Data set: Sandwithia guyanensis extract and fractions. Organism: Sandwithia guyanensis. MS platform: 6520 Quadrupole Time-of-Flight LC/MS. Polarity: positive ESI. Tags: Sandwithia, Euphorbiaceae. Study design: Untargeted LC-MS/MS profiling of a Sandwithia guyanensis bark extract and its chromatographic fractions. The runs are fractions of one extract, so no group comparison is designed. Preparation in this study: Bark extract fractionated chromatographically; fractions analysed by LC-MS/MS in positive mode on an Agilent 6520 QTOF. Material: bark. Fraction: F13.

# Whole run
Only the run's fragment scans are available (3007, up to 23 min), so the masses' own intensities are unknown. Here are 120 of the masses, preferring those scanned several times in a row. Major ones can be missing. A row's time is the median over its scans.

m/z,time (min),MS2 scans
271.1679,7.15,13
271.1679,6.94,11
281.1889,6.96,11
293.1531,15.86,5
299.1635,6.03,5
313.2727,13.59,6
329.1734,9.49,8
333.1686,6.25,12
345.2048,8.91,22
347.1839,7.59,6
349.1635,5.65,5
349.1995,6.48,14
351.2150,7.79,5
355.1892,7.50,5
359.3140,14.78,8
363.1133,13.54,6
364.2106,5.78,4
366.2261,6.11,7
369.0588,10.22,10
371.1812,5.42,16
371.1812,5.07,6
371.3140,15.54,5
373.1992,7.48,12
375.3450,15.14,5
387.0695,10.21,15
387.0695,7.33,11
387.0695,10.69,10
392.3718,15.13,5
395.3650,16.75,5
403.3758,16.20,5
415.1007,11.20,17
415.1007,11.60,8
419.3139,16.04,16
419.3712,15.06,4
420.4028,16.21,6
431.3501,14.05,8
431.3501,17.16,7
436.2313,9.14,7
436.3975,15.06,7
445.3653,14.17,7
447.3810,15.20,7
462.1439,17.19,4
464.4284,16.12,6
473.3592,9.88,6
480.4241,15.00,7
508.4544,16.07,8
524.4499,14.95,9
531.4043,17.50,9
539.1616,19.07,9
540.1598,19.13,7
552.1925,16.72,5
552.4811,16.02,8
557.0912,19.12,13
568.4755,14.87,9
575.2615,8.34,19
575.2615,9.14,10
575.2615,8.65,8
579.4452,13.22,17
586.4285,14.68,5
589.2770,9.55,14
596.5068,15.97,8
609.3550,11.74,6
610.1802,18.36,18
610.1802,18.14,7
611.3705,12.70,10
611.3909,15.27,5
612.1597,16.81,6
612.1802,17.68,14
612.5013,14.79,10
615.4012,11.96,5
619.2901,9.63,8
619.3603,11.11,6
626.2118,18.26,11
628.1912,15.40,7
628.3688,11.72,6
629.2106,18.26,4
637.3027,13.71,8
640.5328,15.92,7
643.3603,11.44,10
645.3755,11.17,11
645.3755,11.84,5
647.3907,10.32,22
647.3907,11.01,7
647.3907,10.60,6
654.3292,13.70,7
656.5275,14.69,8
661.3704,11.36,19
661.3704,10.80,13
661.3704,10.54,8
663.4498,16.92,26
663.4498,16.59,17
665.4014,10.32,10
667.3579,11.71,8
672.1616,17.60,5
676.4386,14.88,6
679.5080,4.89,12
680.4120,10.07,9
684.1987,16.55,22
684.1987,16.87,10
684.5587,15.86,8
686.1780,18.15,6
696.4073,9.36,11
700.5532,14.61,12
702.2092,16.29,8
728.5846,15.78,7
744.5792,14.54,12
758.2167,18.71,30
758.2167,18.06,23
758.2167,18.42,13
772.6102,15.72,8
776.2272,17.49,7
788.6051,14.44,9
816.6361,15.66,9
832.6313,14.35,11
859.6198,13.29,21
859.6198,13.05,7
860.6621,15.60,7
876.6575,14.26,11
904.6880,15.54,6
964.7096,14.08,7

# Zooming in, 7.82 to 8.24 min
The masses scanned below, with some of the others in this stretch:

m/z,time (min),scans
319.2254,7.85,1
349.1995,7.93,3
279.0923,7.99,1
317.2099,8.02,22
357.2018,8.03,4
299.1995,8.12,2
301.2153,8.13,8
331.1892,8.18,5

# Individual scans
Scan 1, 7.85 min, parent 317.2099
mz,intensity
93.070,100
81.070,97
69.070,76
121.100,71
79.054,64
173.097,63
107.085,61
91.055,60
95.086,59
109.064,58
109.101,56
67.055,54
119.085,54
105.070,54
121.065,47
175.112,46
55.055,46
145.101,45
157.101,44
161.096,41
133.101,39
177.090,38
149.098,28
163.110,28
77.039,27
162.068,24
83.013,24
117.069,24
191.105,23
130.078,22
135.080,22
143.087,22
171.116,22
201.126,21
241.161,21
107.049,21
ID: Likely formula C20H28O3 ([M+H]+, ion C20H29O3+). (p = 0.92).
Annotated peaks:
175.112: C12H15O+ (loss of C8H14O2)
173.097: C12H13O+ (loss of C8H16O2)
171.116: C13H15+ (loss of C7H14O3)
162.068: C10H10O2+•
161.096: C11H13O+ (loss of C9H16O2)
157.101: C12H13+ (loss of C8H16O3)
145.101: C11H13+ (loss of C9H16O3)
143.087: C11H11+ (loss of C9H18O3)
135.080: C9H11O+ (loss of C11H18O2)
133.101: C10H13+ (loss of C10H16O3)
130.078: C10H10+•
121.100: C9H13+ (loss of C11H16O3)
121.065: C8H9O+ (loss of C12H20O2)
119.085: C9H11+ (loss of C11H18O3)
117.069: C9H9+
109.101: C8H13+
109.064: C7H9O+
107.085: C8H11+
107.049: C7H7O+
105.070: C8H9+
95.086: C7H11+
93.070: C7H9+
91.055: C7H7+
83.013: C4H3O2+
81.070: C6H9+
79.054: C6H7+
77.039: C6H5+
69.070: C5H9+
67.055: C5H7+
55.055: C4H7+
Structure candidates for C20H28O3 [M+H]+, most likely first:
C=CC1(C)CC2CCC3C(C)(C(=O)O)CCCC3(C)C2=CC1=O, p=0.06
CC1=C2CC(C)(C)CCC(=O)C(C)CC3=CC(C)CC3(O2)C1=O, p=0.06
C=C(C)C1C(C)C(=O)C(O)=C2C(C)CCC3C(C)CC1C23C=O, p=0.05
not listed, p=0.83

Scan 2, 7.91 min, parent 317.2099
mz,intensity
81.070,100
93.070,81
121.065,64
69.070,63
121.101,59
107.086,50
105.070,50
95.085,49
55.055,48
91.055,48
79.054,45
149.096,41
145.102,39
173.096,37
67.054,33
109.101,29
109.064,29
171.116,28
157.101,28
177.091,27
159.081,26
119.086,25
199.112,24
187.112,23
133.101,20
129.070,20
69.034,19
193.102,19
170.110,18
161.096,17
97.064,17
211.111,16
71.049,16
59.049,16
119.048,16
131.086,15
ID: Likely formula C20H28O3 ([M+H]+, ion C20H29O3+). (p = 0.83).
Annotated peaks:
199.112: C14H15O+ (loss of C6H14O2)
187.112: C13H15O+ (loss of C7H14O2)
177.091: C11H13O2+ (loss of C9H16O)
173.096: C12H13O+ (loss of C8H16O2)
171.116: C13H15+ (loss of C7H14O3)
170.110: C13H14+•
161.096: C11H13O+ (loss of C9H16O2)
159.081: C11H11O+ (loss of C9H18O2)
157.101: C12H13+ (loss of C8H16O3)
149.096: C10H13O+ (loss of C10H16O2)
145.102: C11H13+ (loss of C9H16O3)
133.101: C10H13+ (loss of C10H16O3)
131.086: C10H11+ (loss of C10H18O3)
129.070: C10H9+ (loss of C10H20O3)
121.101: C9H13+ (loss of C11H16O3)
121.065: C8H9O+ (loss of C12H20O2)
119.086: C9H11+ (loss of C11H18O3)
119.048: C8H7O+ (loss of C12H22O2)
109.101: C8H13+
109.064: C7H9O+
107.086: C8H11+
105.070: C8H9+
97.064: C6H9O+
95.085: C7H11+
93.070: C7H9+
91.055: C7H7+
81.070: C6H9+
79.054: C6H7+
71.049: C4H7O+
69.070: C5H9+
69.034: C4H5O+
67.054: C5H7+
59.049: C3H7O+
55.055: C4H7+
Structure candidates for C20H28O3 [M+H]+, most likely first:
CC(C)c1ccc2c(c1)C(O)CC1C(C)(C(=O)O)CCCC21C, p=0.08
C=CC1(C)CC2CCC3C(C)(C(=O)O)CCCC3(C)C2=CC1=O, p=0.06
not listed, p=0.86

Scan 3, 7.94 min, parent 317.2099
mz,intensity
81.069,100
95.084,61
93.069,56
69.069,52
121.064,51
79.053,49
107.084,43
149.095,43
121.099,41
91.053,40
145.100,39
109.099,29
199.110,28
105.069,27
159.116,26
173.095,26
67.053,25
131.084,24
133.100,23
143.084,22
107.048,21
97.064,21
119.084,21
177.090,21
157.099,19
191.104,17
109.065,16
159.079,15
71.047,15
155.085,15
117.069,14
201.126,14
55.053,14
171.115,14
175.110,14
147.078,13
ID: The ion is C20H29O3+. This scan alone may not settle the call.

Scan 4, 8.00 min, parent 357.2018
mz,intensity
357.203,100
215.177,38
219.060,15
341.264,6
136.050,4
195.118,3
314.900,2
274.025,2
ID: Tentative composition C20H30NaO4+. (p = 0.73).
Annotated peaks:
357.203: C20H30NaO4+ precursor
195.118: C15H15+

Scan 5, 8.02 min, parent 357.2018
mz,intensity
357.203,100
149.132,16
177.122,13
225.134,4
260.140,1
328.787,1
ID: Tentative composition C20H30NaO4+. This scan alone may not settle the call. (p = 0.71).
Annotated peaks:
357.203: C20H30NaO4+ precursor
149.132: C11H17+

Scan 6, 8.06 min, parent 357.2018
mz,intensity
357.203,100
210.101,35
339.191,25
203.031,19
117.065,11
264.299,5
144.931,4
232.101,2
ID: Tentative composition C20H30NaO4+. This scan alone may not settle the call. (p = 0.71).
Annotated peaks:
357.203: C20H30NaO4+ precursor
210.101: C13H15NaO+•
203.031: C9H8NaO4+ (loss of C11H22)

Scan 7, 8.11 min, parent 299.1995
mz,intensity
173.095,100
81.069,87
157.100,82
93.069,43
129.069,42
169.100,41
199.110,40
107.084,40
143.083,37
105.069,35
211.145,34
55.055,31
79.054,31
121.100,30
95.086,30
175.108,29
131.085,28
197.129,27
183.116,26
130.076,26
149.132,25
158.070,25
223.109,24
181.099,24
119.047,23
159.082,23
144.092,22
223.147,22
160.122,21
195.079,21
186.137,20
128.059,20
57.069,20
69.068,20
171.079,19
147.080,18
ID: Tentative composition C20H27O2+.

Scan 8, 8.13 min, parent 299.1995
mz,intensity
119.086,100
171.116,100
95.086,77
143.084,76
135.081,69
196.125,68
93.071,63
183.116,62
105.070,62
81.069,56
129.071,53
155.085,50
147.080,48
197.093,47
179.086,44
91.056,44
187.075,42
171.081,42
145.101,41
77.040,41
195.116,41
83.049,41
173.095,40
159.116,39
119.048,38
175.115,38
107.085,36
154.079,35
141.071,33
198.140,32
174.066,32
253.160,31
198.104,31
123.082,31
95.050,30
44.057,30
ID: The ion is C20H27O2+. (p = 1.00).
Annotated peaks:
253.160: C18H21O+ (loss of C2H6O)
198.140: C15H18+•
198.104: C14H14O+•
196.125: C15H16+•
195.116: C15H15+ (loss of C5H12O2)
187.075: C12H11O2+ (loss of C8H16)
183.116: C14H15+ (loss of C6H12O2)
173.095: C12H13O+ (loss of C8H14O)
171.116: C13H15+ (loss of C7H12O2)
171.081: C12H11O+ (loss of C8H16O)
155.085: C12H11+ (loss of C8H16O2)
147.080: C10H11O+ (loss of C10H16O)
145.101: C11H13+ (loss of C9H14O2)
141.071: C11H9+ (loss of C9H18O2)
135.081: C9H11O+ (loss of C11H16O)
129.071: C10H9+ (loss of C10H18O2)
119.086: C9H11+ (loss of C11H16O2)
107.085: C8H11+ (loss of C12H16O2)
105.070: C8H9+ (loss of C12H18O2)
95.086: C7H11+
93.071: C7H9+
83.049: C5H7O+
81.069: C6H9+
Structure candidates for C20H26O2 [M+H]+, most likely first:
Norethindrone, C#CC1(O)CCC2C3CCC4=CC(=O)CCC4C3CCC21C, p=0.14
not listed, p=0.86

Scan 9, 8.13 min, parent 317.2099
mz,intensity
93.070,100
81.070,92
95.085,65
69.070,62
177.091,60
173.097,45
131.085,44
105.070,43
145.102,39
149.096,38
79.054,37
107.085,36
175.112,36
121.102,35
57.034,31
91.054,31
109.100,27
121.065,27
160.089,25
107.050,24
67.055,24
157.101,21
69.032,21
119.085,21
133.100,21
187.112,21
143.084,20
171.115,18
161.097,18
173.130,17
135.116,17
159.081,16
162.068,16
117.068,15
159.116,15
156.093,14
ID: Likely formula C20H28O3 ([M+H]+, ion C20H29O3+). (p = 0.85).
Annotated peaks:
187.112: C13H15O+ (loss of C7H14O2)
177.091: C11H13O2+ (loss of C9H16O)
175.112: C12H15O+ (loss of C8H14O2)
162.068: C10H10O2+•
161.097: C11H13O+ (loss of C9H16O2)
160.089: C11H12O+•
159.116: C12H15+ (loss of C8H14O3)
159.081: C11H11O+ (loss of C9H18O2)
157.101: C12H13+ (loss of C8H16O3)
156.093: C12H12+•
149.096: C10H13O+ (loss of C10H16O2)
145.102: C11H13+ (loss of C9H16O3)
131.085: C10H11+ (loss of C10H18O3)
121.102: C9H13+ (loss of C11H16O3)
121.065: C8H9O+ (loss of C12H20O2)
119.085: C9H11+ (loss of C11H18O3)
107.085: C8H11+
107.050: C7H7O+
105.070: C8H9+
95.085: C7H11+
93.070: C7H9+
91.054: C7H7+
81.070: C6H9+
79.054: C6H7+
69.070: C5H9+
67.055: C5H7+
57.034: C3H5O+
Structure candidates for C20H28O3 [M+H]+, most likely first:
hydroxyretinoate, CC(C=CC1=C(C)C(O)CCC1(C)C)=CC=CC(C)=CC(=O)O, p=0.16
CC(C)c1ccc2c(c1)C(O)CC1C(C)(C(=O)O)CCCC21C, p=0.08
C=CC1(C)CC2CCC3C(C)(C(=O)O)CCCC3(C)C2=CC1=O, p=0.07
C=CC1=C(C)C(=O)C=C2C1(O)CCC1C2(C)CCC(O)C1(C)C, p=0.04
not listed, p=0.65

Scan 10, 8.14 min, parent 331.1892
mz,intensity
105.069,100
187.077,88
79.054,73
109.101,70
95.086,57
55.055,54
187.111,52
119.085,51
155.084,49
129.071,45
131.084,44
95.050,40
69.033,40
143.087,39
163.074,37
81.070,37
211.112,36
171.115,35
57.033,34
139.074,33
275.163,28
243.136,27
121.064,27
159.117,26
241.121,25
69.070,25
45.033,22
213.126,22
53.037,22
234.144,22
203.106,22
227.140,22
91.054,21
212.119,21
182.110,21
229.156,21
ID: The ion is C20H27O4+. (p = 0.97).
Annotated peaks:
241.121: C16H17O2+ (loss of C4H10O2)
211.112: C15H15O+ (loss of C5H12O3)
203.106: C13H15O2+ (loss of C7H12O2)
187.111: C13H15O+ (loss of C7H12O3)
182.110: C14H14+•
159.117: C12H15+ (loss of C8H12O4)
143.087: C11H11+ (loss of C9H16O4)
129.071: C10H9+
119.085: C9H11+
109.101: C8H13+
95.086: C7H11+
91.054: C7H7+
81.070: C6H9+
79.054: C6H7+
69.070: C5H9+
69.033: C4H5O+
57.033: C3H5O+
55.055: C4H7+
45.033: C2H5O+

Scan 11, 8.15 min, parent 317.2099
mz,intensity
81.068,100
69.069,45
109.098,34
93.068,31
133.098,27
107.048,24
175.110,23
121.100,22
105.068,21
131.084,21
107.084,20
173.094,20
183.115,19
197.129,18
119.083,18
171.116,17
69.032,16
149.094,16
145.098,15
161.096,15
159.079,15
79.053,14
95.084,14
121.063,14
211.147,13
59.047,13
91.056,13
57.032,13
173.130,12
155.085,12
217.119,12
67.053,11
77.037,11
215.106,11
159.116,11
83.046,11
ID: The ion is C20H29O3+. Much of the strong signal is not assigned to this ion.

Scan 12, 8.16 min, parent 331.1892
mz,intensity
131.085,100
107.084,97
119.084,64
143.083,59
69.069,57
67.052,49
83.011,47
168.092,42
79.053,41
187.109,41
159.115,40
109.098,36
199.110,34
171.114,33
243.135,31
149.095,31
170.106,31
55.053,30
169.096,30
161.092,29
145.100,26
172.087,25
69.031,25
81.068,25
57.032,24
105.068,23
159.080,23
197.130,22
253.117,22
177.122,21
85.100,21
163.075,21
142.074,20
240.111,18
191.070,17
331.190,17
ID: The ion is C20H27O4+.

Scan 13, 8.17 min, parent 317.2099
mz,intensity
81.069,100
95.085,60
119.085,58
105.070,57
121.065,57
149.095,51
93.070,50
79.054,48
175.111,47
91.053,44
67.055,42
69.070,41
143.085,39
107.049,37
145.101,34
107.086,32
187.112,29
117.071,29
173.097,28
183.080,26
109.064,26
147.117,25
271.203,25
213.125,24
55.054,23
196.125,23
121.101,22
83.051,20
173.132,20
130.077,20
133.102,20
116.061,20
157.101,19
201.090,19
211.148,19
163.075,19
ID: Likely formula C20H28O3 ([M+H]+, ion C20H29O3+). (p = 0.86).
Annotated peaks:
211.148: C16H19+ (loss of C4H10O3)
196.125: C15H16+•
187.112: C13H15O+ (loss of C7H14O2)
173.132: C13H17+ (loss of C7H12O3)
163.075: C10H11O2+ (loss of C10H18O)
157.101: C12H13+ (loss of C8H16O3)
149.095: C10H13O+ (loss of C10H16O2)
147.117: C11H15+ (loss of C9H14O3)
145.101: C11H13+ (loss of C9H16O3)
143.085: C11H11+ (loss of C9H18O3)
121.101: C9H13+ (loss of C11H16O3)
121.065: C8H9O+ (loss of C12H20O2)
119.085: C9H11+ (loss of C11H18O3)
116.061: C9H8+•
109.064: C7H9O+
107.086: C8H11+
107.049: C7H7O+
105.070: C8H9+
95.085: C7H11+
93.070: C7H9+
91.053: C7H7+
81.069: C6H9+
79.054: C6H7+
69.070: C5H9+
67.055: C5H7+
55.054: C4H7+
Structure candidates for C20H28O3 [M+H]+, most likely first:
C=CC1(C)CC2CCC3C(C)(C(=O)O)CCCC3(C)C2=CC1=O, p=0.06
CC(C)c1ccc2c(c1)C(O)CC1C(C)(C(=O)O)CCCC21C, p=0.06
hydroxyretinoate, CC(C=CC1=C(C)C(O)CCC1(C)C)=CC=CC(C)=CC(=O)O, p=0.03
CC(C)C1=CC23CCC4C(C)(C)CCCC4(C2=CC1=O)C(O)O3, p=0.03
not listed, p=0.82

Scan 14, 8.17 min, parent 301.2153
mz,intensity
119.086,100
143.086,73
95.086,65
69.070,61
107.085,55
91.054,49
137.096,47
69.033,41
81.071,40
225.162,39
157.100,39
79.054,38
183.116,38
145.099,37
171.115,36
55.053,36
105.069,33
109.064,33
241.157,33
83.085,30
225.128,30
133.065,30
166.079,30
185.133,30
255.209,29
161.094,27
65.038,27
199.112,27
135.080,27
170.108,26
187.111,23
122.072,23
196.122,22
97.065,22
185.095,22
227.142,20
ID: Likely formula C20H28O2 ([M+H]+, ion C20H29O2+). (p = 0.71).
Annotated peaks:
199.112: C14H15O+ (loss of C6H14O)
187.111: C13H15O+ (loss of C7H14O)
185.133: C14H17+ (loss of C6H12O2)
183.116: C14H15+ (loss of C6H14O2)
143.086: C11H11+ (loss of C9H18O2)
137.096: C9H13O+ (loss of C11H16O)
135.080: C9H11O+ (loss of C11H18O)
133.065: C9H9O+ (loss of C11H20O)
122.072: C8H10O+•
119.086: C9H11+ (loss of C11H18O2)
109.064: C7H9O+ (loss of C13H20O)
107.085: C8H11+ (loss of C12H18O2)
105.069: C8H9+ (loss of C12H20O2)
97.065: C6H9O+
95.086: C7H11+
91.054: C7H7+
83.085: C6H11+
79.054: C6H7+
69.070: C5H9+
69.033: C4H5O+
65.038: C5H5+
55.053: C4H7+
Structure candidates for C20H28O2 [M+H]+, most likely first:
4-oxoretinol, CC(C=CC1=C(C)C(=O)CCC1(C)C)=CC=CC(C)=CCO, p=0.16
not listed, p=0.84

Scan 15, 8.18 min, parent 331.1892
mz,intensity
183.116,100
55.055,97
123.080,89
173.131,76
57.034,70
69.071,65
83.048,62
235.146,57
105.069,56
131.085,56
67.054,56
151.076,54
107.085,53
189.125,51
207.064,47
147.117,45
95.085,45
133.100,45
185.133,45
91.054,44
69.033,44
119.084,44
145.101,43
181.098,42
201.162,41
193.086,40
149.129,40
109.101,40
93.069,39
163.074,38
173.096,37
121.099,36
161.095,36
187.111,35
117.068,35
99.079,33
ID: Likely formula C20H26O4 ([M+H]+, ion C20H27O4+). (p = 0.77).
Annotated peaks:
193.086: C11H13O3+ (loss of C9H14O)
187.111: C13H15O+ (loss of C7H12O3)
185.133: C14H17+ (loss of C6H10O4)
183.116: C14H15+ (loss of C6H12O4)
173.096: C12H13O+ (loss of C8H14O3)
151.076: C9H11O2+ (loss of C11H16O2)
147.117: C11H15+ (loss of C9H12O4)
145.101: C11H13+ (loss of C9H14O4)
123.080: C8H11O+
109.101: C8H13+
107.085: C8H11+
105.069: C8H9+
95.085: C7H11+
91.054: C7H7+
83.048: C5H7O+
69.071: C5H9+
69.033: C4H5O+
67.054: C5H7+
57.034: C3H5O+
55.055: C4H7+

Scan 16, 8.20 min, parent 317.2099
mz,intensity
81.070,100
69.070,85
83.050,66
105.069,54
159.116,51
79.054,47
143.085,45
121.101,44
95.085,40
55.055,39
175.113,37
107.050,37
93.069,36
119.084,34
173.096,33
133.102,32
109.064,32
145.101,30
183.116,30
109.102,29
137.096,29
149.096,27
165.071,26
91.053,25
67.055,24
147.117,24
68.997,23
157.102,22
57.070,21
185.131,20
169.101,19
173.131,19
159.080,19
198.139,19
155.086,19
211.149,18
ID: Likely formula C20H28O3 ([M+H]+, ion C20H29O3+). (p = 0.71).
Annotated peaks:
211.149: C16H19+ (loss of C4H10O3)
175.113: C12H15O+ (loss of C8H14O2)
173.096: C12H13O+ (loss of C8H16O2)
169.101: C13H13+ (loss of C7H16O3)
159.116: C12H15+ (loss of C8H14O3)
159.080: C11H11O+ (loss of C9H18O2)
157.102: C12H13+ (loss of C8H16O3)
155.086: C12H11+ (loss of C8H18O3)
149.096: C10H13O+ (loss of C10H16O2)
147.117: C11H15+ (loss of C9H14O3)
145.101: C11H13+ (loss of C9H16O3)
143.085: C11H11+ (loss of C9H18O3)
137.096: C9H13O+ (loss of C11H16O2)
133.102: C10H13+ (loss of C10H16O3)
121.101: C9H13+ (loss of C11H16O3)
109.064: C7H9O+
107.050: C7H7O+
105.069: C8H9+
95.085: C7H11+
83.050: C5H7O+
81.070: C6H9+
79.054: C6H7+
69.070: C5H9+
68.997: C3HO2+
67.055: C5H7+
57.070: C4H9+
55.055: C4H7+

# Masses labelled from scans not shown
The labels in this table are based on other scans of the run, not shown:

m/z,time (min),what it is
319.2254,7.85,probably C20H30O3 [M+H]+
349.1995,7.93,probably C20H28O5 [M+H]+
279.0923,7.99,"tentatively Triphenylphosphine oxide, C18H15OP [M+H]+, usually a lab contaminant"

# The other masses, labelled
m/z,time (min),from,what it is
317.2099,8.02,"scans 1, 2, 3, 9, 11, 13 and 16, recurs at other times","probably C20H28O3 [M+H]+ (perhaps background, or a peak's tail)"
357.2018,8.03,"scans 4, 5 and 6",tentatively C20H30NaO4+
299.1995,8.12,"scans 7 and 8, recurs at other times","tentatively C20H27O2+ (perhaps background, or a peak's tail)"
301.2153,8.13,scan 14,probably C20H28O2 [M+H]+
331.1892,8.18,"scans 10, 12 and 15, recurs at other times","probably C20H26O4 [M+H]+ (perhaps background, or a peak's tail)"